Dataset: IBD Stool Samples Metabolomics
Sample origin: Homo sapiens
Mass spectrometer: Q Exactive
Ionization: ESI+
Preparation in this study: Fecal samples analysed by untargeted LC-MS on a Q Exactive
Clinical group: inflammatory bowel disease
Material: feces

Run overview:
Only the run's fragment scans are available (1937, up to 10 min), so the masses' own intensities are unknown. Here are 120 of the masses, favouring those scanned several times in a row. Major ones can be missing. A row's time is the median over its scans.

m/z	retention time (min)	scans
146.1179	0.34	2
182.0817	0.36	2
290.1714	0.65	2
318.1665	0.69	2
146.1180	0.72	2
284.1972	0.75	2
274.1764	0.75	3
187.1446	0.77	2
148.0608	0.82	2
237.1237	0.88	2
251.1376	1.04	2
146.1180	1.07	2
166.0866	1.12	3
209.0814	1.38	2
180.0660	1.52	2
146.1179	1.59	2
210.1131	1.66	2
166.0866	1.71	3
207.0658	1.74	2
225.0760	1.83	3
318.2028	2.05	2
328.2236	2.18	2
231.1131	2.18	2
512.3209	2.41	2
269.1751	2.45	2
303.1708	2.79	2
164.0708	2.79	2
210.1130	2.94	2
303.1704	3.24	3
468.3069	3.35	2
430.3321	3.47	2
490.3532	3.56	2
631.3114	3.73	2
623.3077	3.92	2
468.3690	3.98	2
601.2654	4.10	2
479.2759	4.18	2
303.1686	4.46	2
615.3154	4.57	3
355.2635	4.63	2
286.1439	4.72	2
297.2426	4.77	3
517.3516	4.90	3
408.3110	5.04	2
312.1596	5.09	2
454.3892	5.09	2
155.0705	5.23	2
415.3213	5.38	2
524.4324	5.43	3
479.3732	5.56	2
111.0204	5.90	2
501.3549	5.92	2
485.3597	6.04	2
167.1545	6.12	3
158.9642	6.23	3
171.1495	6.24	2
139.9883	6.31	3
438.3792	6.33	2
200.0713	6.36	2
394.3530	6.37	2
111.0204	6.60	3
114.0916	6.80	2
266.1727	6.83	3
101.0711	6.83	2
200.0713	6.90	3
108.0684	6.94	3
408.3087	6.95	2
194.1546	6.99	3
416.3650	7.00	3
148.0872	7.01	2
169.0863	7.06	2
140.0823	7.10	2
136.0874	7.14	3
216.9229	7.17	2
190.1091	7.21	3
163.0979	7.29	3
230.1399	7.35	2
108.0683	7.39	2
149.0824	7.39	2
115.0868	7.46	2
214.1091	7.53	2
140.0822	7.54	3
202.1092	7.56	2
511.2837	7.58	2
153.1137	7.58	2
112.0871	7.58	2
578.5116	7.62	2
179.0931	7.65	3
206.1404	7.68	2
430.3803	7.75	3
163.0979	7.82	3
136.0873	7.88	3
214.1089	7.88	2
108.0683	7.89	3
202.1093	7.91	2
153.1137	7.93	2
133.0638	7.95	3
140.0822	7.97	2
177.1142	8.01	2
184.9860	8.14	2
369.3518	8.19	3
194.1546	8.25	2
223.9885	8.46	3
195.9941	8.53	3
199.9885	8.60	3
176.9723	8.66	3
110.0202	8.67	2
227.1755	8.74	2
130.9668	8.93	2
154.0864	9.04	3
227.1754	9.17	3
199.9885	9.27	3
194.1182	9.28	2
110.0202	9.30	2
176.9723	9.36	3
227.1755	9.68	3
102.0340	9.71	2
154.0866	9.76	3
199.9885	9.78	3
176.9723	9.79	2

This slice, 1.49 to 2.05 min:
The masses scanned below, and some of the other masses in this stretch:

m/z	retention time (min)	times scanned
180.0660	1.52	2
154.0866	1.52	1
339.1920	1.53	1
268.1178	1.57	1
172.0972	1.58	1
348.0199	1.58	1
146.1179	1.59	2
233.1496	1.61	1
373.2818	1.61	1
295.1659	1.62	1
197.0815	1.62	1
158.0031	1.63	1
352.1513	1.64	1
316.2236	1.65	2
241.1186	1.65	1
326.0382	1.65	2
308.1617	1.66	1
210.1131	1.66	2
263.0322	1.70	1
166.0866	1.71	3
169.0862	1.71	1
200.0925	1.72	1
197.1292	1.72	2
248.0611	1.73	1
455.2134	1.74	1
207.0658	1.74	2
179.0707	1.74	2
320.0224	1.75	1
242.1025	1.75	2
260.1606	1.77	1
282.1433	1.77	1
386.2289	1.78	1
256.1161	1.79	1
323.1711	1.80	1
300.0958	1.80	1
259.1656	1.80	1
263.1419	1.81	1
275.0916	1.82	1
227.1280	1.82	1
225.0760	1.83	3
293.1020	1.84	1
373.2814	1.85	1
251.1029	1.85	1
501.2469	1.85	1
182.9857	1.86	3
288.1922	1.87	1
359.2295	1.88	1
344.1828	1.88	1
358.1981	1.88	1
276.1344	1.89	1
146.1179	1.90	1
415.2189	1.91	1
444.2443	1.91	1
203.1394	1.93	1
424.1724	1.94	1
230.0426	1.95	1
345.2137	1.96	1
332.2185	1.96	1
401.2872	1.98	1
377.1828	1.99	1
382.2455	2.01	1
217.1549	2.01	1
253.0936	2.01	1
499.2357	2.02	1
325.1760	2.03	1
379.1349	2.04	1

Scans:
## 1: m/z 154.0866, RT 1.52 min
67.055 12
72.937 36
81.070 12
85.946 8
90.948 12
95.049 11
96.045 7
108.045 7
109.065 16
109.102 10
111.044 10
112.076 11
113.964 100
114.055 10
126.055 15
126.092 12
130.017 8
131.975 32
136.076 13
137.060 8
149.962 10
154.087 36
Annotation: Best ion formula, uncertain: C8H12NO2+. This ion alone may not settle the call. Some main peaks are unassigned, so the spectrum may be mixed.

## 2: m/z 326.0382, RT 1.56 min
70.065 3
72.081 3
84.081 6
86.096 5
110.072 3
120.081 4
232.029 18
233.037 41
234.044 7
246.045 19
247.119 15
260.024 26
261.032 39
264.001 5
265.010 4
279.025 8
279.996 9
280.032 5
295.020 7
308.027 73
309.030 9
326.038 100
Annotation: Likely Urothion, CSc1c(C(O)CO)sc2nc3nc(N)[nH]c(=O)c3nc12 (C11H11N5O3S2, [M+H]+).
Chance of each structure for C11H11N5O3S2 [M+H]+:
Urothion, CSc1c(C(O)CO)sc2nc3nc(N)[nH]c(=O)c3nc12 0.76
none of these 0.24
Peak assignments:
326.038 = C11H12N5O3S2+ (precursor)
308.027 = C11H10N5O2S2+
280.032 = C10H10N5OS2+
279.996 = C9H6N5O2S2+
279.025 = C10H9N5OS2+•
264.001 = C9H6N5OS2+ (*c1sc2nc3nc(N)[nH]c(=O)c3nc2c1SC)
261.032 = C10H7N5O2S+•
260.024 = C10H6N5O2S+
246.045 = C10H8N5OS+
233.037 = C9H7N5OS+•
232.029 = C9H6N5OS+
120.081 = C8H10N+
70.065 = C4H8N+

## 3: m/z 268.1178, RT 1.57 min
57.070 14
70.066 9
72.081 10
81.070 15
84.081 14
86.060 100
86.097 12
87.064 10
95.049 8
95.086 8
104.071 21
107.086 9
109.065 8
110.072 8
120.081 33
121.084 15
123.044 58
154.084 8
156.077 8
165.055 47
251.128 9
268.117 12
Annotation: C13H18NO5+; most likely C13H17NO5 as [M+H]+. No structure assigned.
Chance of each structure for C13H17NO5 [M+H]+:
O=C(O)CCCNC(=O)CCc1ccc(O)c(O)c1 (in silico) 0.22
none of these 0.78
Peak assignments:
268.117 = C13H18NO5+ (precursor)
165.055 = C9H9O3+
123.044 = C7H7O2+
120.081 = C8H10N+
109.065 = C7H9O+
107.086 = C8H11+
104.071 = C4H10NO2+
95.086 = C7H11+
95.049 = C6H7O+
86.097 = C5H12N+
86.060 = C4H8NO+
84.081 = C5H10N+
81.070 = C6H9+
72.081 = C4H10N+
70.066 = C4H8N+
57.070 = C4H9+

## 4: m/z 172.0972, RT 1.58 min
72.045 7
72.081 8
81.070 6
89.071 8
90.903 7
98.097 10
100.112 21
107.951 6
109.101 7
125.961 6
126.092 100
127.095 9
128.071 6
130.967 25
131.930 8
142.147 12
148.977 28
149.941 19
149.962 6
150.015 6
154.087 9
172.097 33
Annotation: The ion is C8H14NO3+.
Peak assignments:
172.097 = C8H14NO3+ (precursor)
154.087 = C8H12NO2+
128.071 = C6H10NO2+
126.092 = C7H12NO+
100.112 = C6H14N+
98.097 = C6H12N+
81.070 = C6H9+
72.081 = C4H10N+
72.045 = C3H6NO+

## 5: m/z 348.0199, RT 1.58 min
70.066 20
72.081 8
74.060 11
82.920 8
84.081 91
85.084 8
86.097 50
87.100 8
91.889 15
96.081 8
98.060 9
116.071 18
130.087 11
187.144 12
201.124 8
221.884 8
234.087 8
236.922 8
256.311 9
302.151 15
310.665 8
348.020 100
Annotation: Comes out with scan 2, and the two masses fit one molecule, C11H11N5O3S2, as [M+H]+ there and [M+Na]+ here. The ion is then C11H11N5NaO3S2+.

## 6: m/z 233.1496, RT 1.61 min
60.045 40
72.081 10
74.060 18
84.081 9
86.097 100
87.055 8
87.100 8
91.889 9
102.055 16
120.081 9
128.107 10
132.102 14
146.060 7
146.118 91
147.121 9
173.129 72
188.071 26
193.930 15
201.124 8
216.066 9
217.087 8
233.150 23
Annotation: Level 3: related to the [M+H]+ ion of Ser-Ile, CCC(C)C(NC(=O)C(N)CO)C(=O)O, with +CH2 (+14.0157 Da). Likely C10H20N2O4, observed as [M+H]+. Likely change: one more CH2 (methylated form or homolog). The link is tentative.
Peak assignments:
233.150 = C10H21N2O4+ (precursor)
201.124 = C9H17N2O3+
173.129 = C8H17N2O2+
146.118 = C7H16NO2+
132.102 = C6H14NO2+
128.107 = C7H14NO+
102.055 = C4H8NO2+
87.055 = C3H7N2O+
86.097 = C5H12N+
84.081 = C5H10N+
74.060 = C3H8NO+
72.081 = C4H10N+
60.045 = C2H6NO+

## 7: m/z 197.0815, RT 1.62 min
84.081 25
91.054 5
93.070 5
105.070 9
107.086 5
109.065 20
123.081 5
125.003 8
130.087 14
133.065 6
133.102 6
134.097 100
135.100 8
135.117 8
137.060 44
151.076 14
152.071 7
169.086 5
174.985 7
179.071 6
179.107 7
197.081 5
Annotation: Losses from the precursor: CH2O2 to 151.076, C2H4O2 to 137.060. Fragments with one fitting formula: 152.071 C8H10NO2+, 151.076 C9H11O2+, 137.060 C8H9O2+, 134.097 C9H12N+, 109.065 C7H9O+, 107.086 C8H11+, 105.070 C8H9+, 93.070 C7H9+, 91.054 C7H7+. No formula scored well. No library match.

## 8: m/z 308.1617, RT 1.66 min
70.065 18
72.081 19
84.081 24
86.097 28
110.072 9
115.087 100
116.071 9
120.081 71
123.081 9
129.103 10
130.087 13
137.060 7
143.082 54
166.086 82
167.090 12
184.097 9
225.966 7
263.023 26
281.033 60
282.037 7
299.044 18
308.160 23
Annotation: C15H22N3O4+; most likely C15H21N3O4 as [M+H]+. No structure assigned.
Peak assignments:
308.160 = C15H22N3O4+ (precursor)
184.097 = C9H14NO3+
166.086 = C9H12NO2+
143.082 = C6H11N2O2+
137.060 = C8H9O2+
130.087 = C6H12NO2+
129.103 = C6H13N2O+
123.081 = C8H11O+
120.081 = C8H10N+
116.071 = C5H10NO2+
115.087 = C5H11N2O+
110.072 = C5H8N3+
86.097 = C5H12N+
84.081 = C5H10N+
72.081 = C4H10N+
70.065 = C4H8N+

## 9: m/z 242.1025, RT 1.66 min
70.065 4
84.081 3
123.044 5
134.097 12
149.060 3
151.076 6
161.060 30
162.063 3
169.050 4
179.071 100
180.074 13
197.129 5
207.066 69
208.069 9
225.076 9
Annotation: The ion is C11H16NO5+.
Peak assignments:
225.076 = C11H13O5+
207.066 = C11H11O4+
179.071 = C10H11O3+
161.060 = C10H9O2+
151.076 = C9H11O2+
123.044 = C7H7O2+

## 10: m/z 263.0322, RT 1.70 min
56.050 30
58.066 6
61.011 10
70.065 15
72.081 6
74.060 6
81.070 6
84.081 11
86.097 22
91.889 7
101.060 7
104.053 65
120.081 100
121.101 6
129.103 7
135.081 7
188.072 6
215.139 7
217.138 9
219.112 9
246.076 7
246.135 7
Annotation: Fragments with one fitting formula: 101.060 C5H9O2+, 84.081 C5H10N+, 81.070 C6H9+, 74.060 C3H8NO+, 72.081 C4H10N+, 70.065 C4H8N+, 58.066 C3H8N+, 56.050 C3H6N+. Possible markers: 70.065 (proline immonium). No formula scored well. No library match.

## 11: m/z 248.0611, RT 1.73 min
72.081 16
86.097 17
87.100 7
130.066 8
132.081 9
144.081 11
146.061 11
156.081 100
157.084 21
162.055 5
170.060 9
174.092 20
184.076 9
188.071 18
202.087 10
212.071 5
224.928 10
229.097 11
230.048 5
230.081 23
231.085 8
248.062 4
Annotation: Likely calcium adduct ion: CaC11H14NO3+.

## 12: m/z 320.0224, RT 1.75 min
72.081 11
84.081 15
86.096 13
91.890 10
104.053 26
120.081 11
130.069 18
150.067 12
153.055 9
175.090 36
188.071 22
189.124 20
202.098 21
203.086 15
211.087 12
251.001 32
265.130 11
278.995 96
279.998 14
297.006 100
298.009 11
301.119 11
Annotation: Fragments with one fitting formula: 86.096 C5H12N+, 84.081 C5H10N+, 72.081 C4H10N+. Possible markers: 84.081 (lysine or pipecolate immonium). No formula scored well. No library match.

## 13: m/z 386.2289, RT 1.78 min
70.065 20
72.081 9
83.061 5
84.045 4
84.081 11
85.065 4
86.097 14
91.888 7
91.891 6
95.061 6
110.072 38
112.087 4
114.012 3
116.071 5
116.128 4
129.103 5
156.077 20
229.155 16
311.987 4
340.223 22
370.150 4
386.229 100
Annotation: Best ion formula, uncertain: C18H32N3O6+.
Peak assignments:
386.229 = C18H32N3O6+ (precursor)
229.155 = C11H21N2O3+
156.077 = C6H10N3O2+
129.103 = C6H13N2O+
116.071 = C5H10NO2+
112.087 = C5H10N3+
110.072 = C5H8N3+
95.061 = C5H7N2+
86.097 = C5H12N+
85.065 = C5H9O+
84.081 = C5H10N+
84.045 = C4H6NO+
83.061 = C4H7N2+
72.081 = C4H10N+
70.065 = C4H8N+

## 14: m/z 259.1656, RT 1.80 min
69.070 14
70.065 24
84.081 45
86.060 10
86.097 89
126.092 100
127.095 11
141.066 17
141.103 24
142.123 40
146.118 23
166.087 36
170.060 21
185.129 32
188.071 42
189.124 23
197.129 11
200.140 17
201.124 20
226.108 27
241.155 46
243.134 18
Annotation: C12H23N2O4+; most likely C12H22N2O4 as [M+H]+. No structure assigned. Class: Carboxylic acids and derivatives.
Peak assignments:
243.134 = C11H19N2O4+
241.155 = C12H21N2O3+
201.124 = C9H17N2O3+
197.129 = C10H17N2O2+
189.124 = C8H17N2O3+
185.129 = C9H17N2O2+
166.087 = C9H12NO2+
146.118 = C7H16NO2+
142.123 = C8H16NO+
141.103 = C7H13N2O+
141.066 = C6H9N2O2+
126.092 = C7H12NO+
86.097 = C5H12N+
86.060 = C4H8NO+
84.081 = C5H10N+
70.065 = C4H8N+
69.070 = C5H9+

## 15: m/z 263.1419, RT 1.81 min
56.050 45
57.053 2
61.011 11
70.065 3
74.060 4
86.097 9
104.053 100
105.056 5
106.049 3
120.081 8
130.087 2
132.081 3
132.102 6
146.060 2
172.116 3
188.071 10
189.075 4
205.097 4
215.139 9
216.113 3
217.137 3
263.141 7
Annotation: Best ion formula, uncertain: C11H23N2O3S+. A better scan would help confirm this.
Peak assignments:
263.141 = C11H23N2O3S+ (precursor)
215.139 = C10H19N2O3+
132.102 = C6H14NO2+
120.081 = C8H10N+
104.053 = C4H10NS+
86.097 = C5H12N+
61.011 = C2H5S+
56.050 = C3H6N+

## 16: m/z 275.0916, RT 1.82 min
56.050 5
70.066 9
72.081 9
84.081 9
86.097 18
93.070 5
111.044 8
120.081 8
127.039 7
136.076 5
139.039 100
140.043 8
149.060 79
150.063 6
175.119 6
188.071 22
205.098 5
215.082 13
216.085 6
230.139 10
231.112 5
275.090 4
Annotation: Fragments with one fitting formula: 139.039 C7H7O3+, 136.076 C8H10NO+, 127.039 C6H7O3+, 120.081 C8H10N+, 111.044 C6H7O2+, 86.097 C5H12N+, 84.081 C5H10N+, 72.081 C4H10N+, 70.066 C4H8N+. Possible markers: 86.097 (leucine or isoleucine immonium). No formula scored well. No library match.

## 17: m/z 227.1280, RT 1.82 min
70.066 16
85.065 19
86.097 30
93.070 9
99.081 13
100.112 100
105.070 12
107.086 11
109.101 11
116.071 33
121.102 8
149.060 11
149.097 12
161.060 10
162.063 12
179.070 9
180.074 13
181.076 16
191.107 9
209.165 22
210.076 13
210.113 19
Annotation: Fragments with one fitting formula: 149.097 C10H13O+, 121.102 C9H13+, 109.101 C8H13+, 107.086 C8H11+, 105.070 C8H9+, 99.081 C6H11O+, 93.070 C7H9+, 86.097 C5H12N+, 85.065 C5H9O+, 70.066 C4H8N+. Possible markers: 86.097 (leucine or isoleucine immonium), 70.066 (proline immonium). No formula scored well. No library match.

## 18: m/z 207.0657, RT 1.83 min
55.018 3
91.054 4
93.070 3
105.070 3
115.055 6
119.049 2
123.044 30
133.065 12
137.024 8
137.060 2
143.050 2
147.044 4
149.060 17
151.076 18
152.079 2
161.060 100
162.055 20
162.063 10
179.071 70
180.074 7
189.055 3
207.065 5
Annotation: The ion is C11H11O4+.
Peak assignments:
207.065 = C11H11O4+ (precursor)
179.071 = C10H11O3+
161.060 = C10H9O2+
151.076 = C9H11O2+
149.060 = C9H9O2+
147.044 = C9H7O2+
137.024 = C7H5O3+
133.065 = C9H9O+
123.044 = C7H7O2+
115.055 = C9H7+
91.054 = C7H7+

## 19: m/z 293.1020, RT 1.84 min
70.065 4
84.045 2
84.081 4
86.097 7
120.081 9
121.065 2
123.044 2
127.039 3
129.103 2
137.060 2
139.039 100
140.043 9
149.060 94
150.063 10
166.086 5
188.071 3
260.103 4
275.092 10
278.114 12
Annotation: C15H17O6+; most likely C15H16O6 as [M+H]+. No structure assigned. Class: Linear 1,3-diarylpropanoids.
Chance of each structure for C15H16O6 [M+H]+:
Oc1cc(O)c(CC(O)Cc2ccc(O)c(O)c2)c(O)c1 0.05
Oc1cc(O)cc(CC(O)Cc2c(O)cc(O)cc2O)c1 0.05
2-[3-(2,4,6-trihydroxyphenyl)propyl]benzene-1,3,5-triol, Oc1cc(O)c(CCCc2c(O)cc(O)cc2O)c(O)c1 0.05
none of these 0.85
Peak assignments:
275.092 = C15H15O5+
149.060 = C9H9O2+
139.039 = C7H7O3+

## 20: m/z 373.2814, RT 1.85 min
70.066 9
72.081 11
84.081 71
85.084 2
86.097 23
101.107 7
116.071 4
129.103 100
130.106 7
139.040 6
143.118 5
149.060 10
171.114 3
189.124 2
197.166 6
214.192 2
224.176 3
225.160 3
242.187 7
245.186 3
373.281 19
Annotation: Tentatively Lys-Ile-Leu, CCC(C)C(NC(=O)C(N)CCCCN)C(=O)NC(CC(C)C)C(=O)O or a related isomer (C18H36N4O4, [M+H]+). Class: Polypeptides.
Peak assignments:
373.281 = C18H37N4O4+ (precursor)
242.187 = C12H24N3O2+
197.166 = C11H21N2O+
149.060 = C9H9O2+
143.118 = C7H15N2O+
139.040 = C7H7O3+
129.103 = C6H13N2O+
116.071 = C5H10NO2+
101.107 = C5H13N2+
86.097 = C5H12N+
84.081 = C5H10N+
72.081 = C4H10N+
70.066 = C4H8N+

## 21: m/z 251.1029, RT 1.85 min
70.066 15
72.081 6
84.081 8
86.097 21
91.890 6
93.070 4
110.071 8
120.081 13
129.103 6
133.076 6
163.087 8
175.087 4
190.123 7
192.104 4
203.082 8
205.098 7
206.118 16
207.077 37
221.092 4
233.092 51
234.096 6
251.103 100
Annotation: The ion is C12H15N2O4+.
Peak assignments:
251.103 = C12H15N2O4+ (precursor)
233.092 = C12H13N2O3+
221.092 = C11H13N2O3+
207.077 = C10H11N2O3+
205.098 = C11H13N2O2+
203.082 = C11H11N2O2+
175.087 = C10H11N2O+
163.087 = C9H11N2O+
133.076 = C8H9N2+
120.081 = C8H10N+
93.070 = C7H9+
84.081 = C5H10N+
72.081 = C4H10N+
70.066 = C4H8N+

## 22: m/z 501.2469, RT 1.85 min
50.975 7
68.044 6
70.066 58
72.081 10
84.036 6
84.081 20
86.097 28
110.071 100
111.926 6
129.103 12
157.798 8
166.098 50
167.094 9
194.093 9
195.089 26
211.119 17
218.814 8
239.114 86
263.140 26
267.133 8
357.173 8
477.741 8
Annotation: C24H33N6O6+; most likely C24H32N6O6 as [M+H]+. No structure assigned. Class: Polypeptides.
Chance of each structure for C24H32N6O6 [M+H]+:
CC(O)C(NC(=O)C(N)Cc1cnc[nH]1)C(=O)N1CCCC1C(=O)NC(Cc1ccccc1)C(=O)O (in silico) 0.21
none of these 0.79
Peak assignments:
263.140 = C14H19N2O3+
239.114 = C10H15N4O3+
211.119 = C9H15N4O2+
195.089 = C8H11N4O2+
194.093 = C9H12N3O2+
167.094 = C7H11N4O+
166.098 = C8H12N3O+
129.103 = C6H13N2O+
110.071 = C5H8N3+
86.097 = C5H12N+
84.081 = C5H10N+
72.081 = C4H10N+
70.066 = C4H8N+

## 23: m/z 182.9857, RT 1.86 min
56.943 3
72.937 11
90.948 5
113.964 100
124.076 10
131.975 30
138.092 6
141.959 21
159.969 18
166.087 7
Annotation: Likely inorganic or metal-containing ion.

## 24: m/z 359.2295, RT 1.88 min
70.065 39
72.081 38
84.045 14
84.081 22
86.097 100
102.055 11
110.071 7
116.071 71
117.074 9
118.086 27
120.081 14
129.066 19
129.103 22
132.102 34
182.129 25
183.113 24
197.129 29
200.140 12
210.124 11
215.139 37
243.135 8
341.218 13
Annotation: Tentatively Gln-Val-Leu, CC(C)CC(NC(=O)C(NC(=O)C(N)CCC(N)=O)C(C)C)C(=O)O or a related isomer (C16H30N4O5, [M+H]+).
Chance of each structure for C16H30N4O5 [M+H]+:
Gln-Val-Leu, CC(C)CC(NC(=O)C(NC(=O)C(N)CCC(N)=O)C(C)C)C(=O)O 0.33
Gln-Val-Ile, CCC(C)C(NC(=O)C(NC(=O)C(N)CCC(N)=O)C(C)C)C(=O)O 0.12
none of these 0.55
Peak assignments:
341.218 = C16H29N4O4+
243.135 = C11H19N2O4+
215.139 = C10H19N2O3+
210.124 = C10H16N3O2+
200.140 = C9H18N3O2+
197.129 = C10H17N2O2+
183.113 = C9H15N2O2+
182.129 = C9H16N3O+
132.102 = C6H14NO2+
129.103 = C6H13N2O+
129.066 = C5H9N2O2+
120.081 = C8H10N+
118.086 = C5H12NO2+
116.071 = C5H10NO2+
110.071 = C5H8N3+
102.055 = C4H8NO2+
86.097 = C5H12N+
84.081 = C5H10N+
84.045 = C4H6NO+
72.081 = C4H10N+
70.065 = C4H8N+

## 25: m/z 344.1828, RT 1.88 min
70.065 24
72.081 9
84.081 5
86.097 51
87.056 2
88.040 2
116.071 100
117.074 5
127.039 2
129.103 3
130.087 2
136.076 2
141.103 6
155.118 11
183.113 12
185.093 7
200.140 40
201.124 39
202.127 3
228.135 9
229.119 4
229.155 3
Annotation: Tentatively Asp-Ile-Pro, CCC(C)C(NC(=O)C(N)CC(=O)O)C(=O)N1CCCC1C(=O)O or a related isomer (C15H25N3O6, [M+H]+). Class: Carboxylic acids and derivatives.
Peak assignments:
229.119 = C10H17N2O4+
228.135 = C10H18N3O3+
201.124 = C9H17N2O3+
200.140 = C9H18N3O2+
185.093 = C8H13N2O3+
183.113 = C9H15N2O2+
155.118 = C8H15N2O+
141.103 = C7H13N2O+
116.071 = C5H10NO2+
86.097 = C5H12N+
84.081 = C5H10N+
72.081 = C4H10N+
70.065 = C4H8N+

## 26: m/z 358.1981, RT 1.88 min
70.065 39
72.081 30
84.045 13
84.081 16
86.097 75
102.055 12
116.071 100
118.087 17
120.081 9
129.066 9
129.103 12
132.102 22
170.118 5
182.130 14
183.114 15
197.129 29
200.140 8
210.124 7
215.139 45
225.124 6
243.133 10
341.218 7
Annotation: Tentatively Glu-Ile-Pro, CCC(C)C(NC(=O)C(N)CCC(=O)O)C(=O)N1CCCC1C(=O)O or a related isomer (C16H27N3O6, [M+H]+). Class: Carboxylic acids and derivatives.
Chance of each structure for C16H27N3O6 [M+H]+:
Glu-Ile-Pro, CCC(C)C(NC(=O)C(N)CCC(=O)O)C(=O)N1CCCC1C(=O)O 0.24
Glu-Leu-Pro, CC(C)CC(NC(=O)C(N)CCC(=O)O)C(=O)N1CCCC1C(=O)O 0.11
none of these 0.65
Peak assignments:
225.124 = C11H17N2O3+
215.139 = C10H19N2O3+
210.124 = C10H16N3O2+
200.140 = C9H18N3O2+
197.129 = C10H17N2O2+
183.114 = C9H15N2O2+
182.130 = C9H16N3O+
170.118 = C9H16NO2+
132.102 = C6H14NO2+
129.103 = C6H13N2O+
129.066 = C5H9N2O2+
120.081 = C8H10N+
118.087 = C5H12NO2+
116.071 = C5H10NO2+
102.055 = C4H8NO2+
86.097 = C5H12N+
84.081 = C5H10N+
84.045 = C4H6NO+
72.081 = C4H10N+
70.065 = C4H8N+

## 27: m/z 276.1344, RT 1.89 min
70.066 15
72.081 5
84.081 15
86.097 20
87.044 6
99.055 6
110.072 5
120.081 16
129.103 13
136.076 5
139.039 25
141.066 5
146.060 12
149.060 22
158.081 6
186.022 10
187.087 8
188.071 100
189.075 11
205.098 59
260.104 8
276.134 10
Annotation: Tentatively Alanyl-tryptophan, CC(N)C(=O)NC(Cc1c[nH]c2ccccc12)C(=O)O or a related isomer (C14H17N3O3, [M+H]+). Class: Carboxylic acids and derivatives.
Peak assignments:
276.134 = C14H18N3O3+ (precursor)
260.104 = C13H14N3O3+
205.098 = C11H13N2O2+
188.071 = C11H10NO2+
187.087 = C11H11N2O+
158.081 = C7H12NO3+
149.060 = C9H9O2+
146.060 = C9H8NO+
141.066 = C6H9N2O2+
139.039 = C7H7O3+
136.076 = C8H10NO+
129.103 = C6H13N2O+
120.081 = C8H10N+
110.072 = C5H8N3+
99.055 = C4H7N2O+
87.044 = C4H7O2+
86.097 = C5H12N+
84.081 = C5H10N+
72.081 = C4H10N+
70.066 = C4H8N+

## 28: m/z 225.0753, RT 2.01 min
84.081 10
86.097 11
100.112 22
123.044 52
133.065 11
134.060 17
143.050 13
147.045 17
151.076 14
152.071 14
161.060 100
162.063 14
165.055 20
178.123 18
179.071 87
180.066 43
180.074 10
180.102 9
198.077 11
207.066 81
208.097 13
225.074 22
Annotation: Losses from the precursor: H2O to 207.066, CH2O2 to 179.071, C2H4O2 to 165.055, CH2O2 + H2O to 161.060. Fragments with one fitting formula: 152.071 C8H10NO2+, 123.044 C7H7O2+. No formula scored well. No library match.

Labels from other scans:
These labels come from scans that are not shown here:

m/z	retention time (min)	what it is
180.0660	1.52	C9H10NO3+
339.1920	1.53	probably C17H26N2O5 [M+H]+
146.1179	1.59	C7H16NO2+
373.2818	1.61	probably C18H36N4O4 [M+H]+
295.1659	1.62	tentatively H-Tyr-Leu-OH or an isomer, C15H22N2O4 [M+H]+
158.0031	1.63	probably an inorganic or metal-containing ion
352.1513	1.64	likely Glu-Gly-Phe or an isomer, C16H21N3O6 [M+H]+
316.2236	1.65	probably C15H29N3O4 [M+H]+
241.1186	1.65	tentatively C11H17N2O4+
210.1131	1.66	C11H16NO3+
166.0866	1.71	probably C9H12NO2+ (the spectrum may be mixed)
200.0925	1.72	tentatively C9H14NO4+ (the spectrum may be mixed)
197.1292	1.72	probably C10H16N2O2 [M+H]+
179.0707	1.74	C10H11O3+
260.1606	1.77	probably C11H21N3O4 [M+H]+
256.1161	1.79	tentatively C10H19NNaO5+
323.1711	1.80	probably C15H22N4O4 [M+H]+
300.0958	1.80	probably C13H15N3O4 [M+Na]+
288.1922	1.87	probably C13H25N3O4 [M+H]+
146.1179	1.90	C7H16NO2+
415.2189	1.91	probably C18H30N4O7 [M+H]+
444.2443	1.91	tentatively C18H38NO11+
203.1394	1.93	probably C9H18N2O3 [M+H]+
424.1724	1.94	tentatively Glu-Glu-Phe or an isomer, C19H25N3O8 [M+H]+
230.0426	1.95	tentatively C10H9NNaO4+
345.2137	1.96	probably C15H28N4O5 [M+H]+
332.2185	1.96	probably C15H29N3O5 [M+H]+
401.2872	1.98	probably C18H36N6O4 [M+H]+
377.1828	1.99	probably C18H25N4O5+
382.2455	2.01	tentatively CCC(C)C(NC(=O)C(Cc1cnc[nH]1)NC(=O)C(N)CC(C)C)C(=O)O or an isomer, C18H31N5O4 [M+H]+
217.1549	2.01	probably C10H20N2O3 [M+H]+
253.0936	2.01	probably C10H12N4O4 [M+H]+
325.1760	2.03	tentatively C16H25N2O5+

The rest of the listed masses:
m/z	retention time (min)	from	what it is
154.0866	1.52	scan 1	tentatively C8H12NO2+ (the spectrum may be mixed)
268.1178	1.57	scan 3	probably C13H17NO5 [M+H]+
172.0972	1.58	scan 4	C8H14NO3+
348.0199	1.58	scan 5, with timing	probably [M+Na]+ of the molecule that gives 326.0382 (likely Urothion)
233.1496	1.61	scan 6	probably C10H20N2O4 [M+H]+
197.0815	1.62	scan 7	not assigned
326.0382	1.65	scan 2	likely Urothion, C11H11N5O3S2 [M+H]+
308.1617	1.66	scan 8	probably C15H21N3O4 [M+H]+
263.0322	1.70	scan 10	not assigned
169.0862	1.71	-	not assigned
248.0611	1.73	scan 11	probably a calcium adduct ion
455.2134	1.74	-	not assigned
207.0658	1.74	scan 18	C11H11O4+
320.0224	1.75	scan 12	not assigned
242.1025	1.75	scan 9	C11H16NO5+
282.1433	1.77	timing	probably [M+Na]+ of the molecule that gives 260.1606 (C11H21N3O4)
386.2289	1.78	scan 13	tentatively C18H32N3O6+
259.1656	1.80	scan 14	probably C12H22N2O4 [M+H]+
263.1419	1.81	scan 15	tentatively C11H23N2O3S+
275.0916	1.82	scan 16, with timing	probably [M+H-H2O]+ of the molecule that gives 293.1020 (C15H16O6)
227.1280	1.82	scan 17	not assigned
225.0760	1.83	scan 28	not assigned
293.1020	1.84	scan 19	probably C15H16O6 [M+H]+
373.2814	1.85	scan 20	tentatively Lys-Ile-Leu or an isomer, C18H36N4O4 [M+H]+
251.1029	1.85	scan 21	C12H15N2O4+
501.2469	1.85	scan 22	probably C24H32N6O6 [M+H]+
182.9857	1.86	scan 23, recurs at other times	probably an inorganic or metal-containing ion (perhaps background, or a peak's tail)
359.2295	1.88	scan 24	tentatively Gln-Val-Leu or an isomer, C16H30N4O5 [M+H]+
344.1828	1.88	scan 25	tentatively Asp-Ile-Pro or an isomer, C15H25N3O6 [M+H]+
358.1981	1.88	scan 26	tentatively Glu-Ile-Pro or an isomer, C16H27N3O6 [M+H]+
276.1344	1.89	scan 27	tentatively Alanyl-tryptophan or an isomer, C14H17N3O3 [M+H]+
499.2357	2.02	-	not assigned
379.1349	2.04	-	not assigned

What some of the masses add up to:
- At 1.65 min, 2 masses probably come from one molecule, likely Urothion (C11H11N5O3S2): 326.0382 [M+H]+ and 348.0199 [M+Na]+.
- At 1.77 min, 2 masses probably come from one molecule, C11H21N3O4: 260.1606 [M+H]+ and 282.1433 [M+Na]+.
- At 1.84 min, 2 masses probably come from one molecule, C15H16O6: 293.1020 [M+H]+ and 275.0916 [M+H-H2O]+.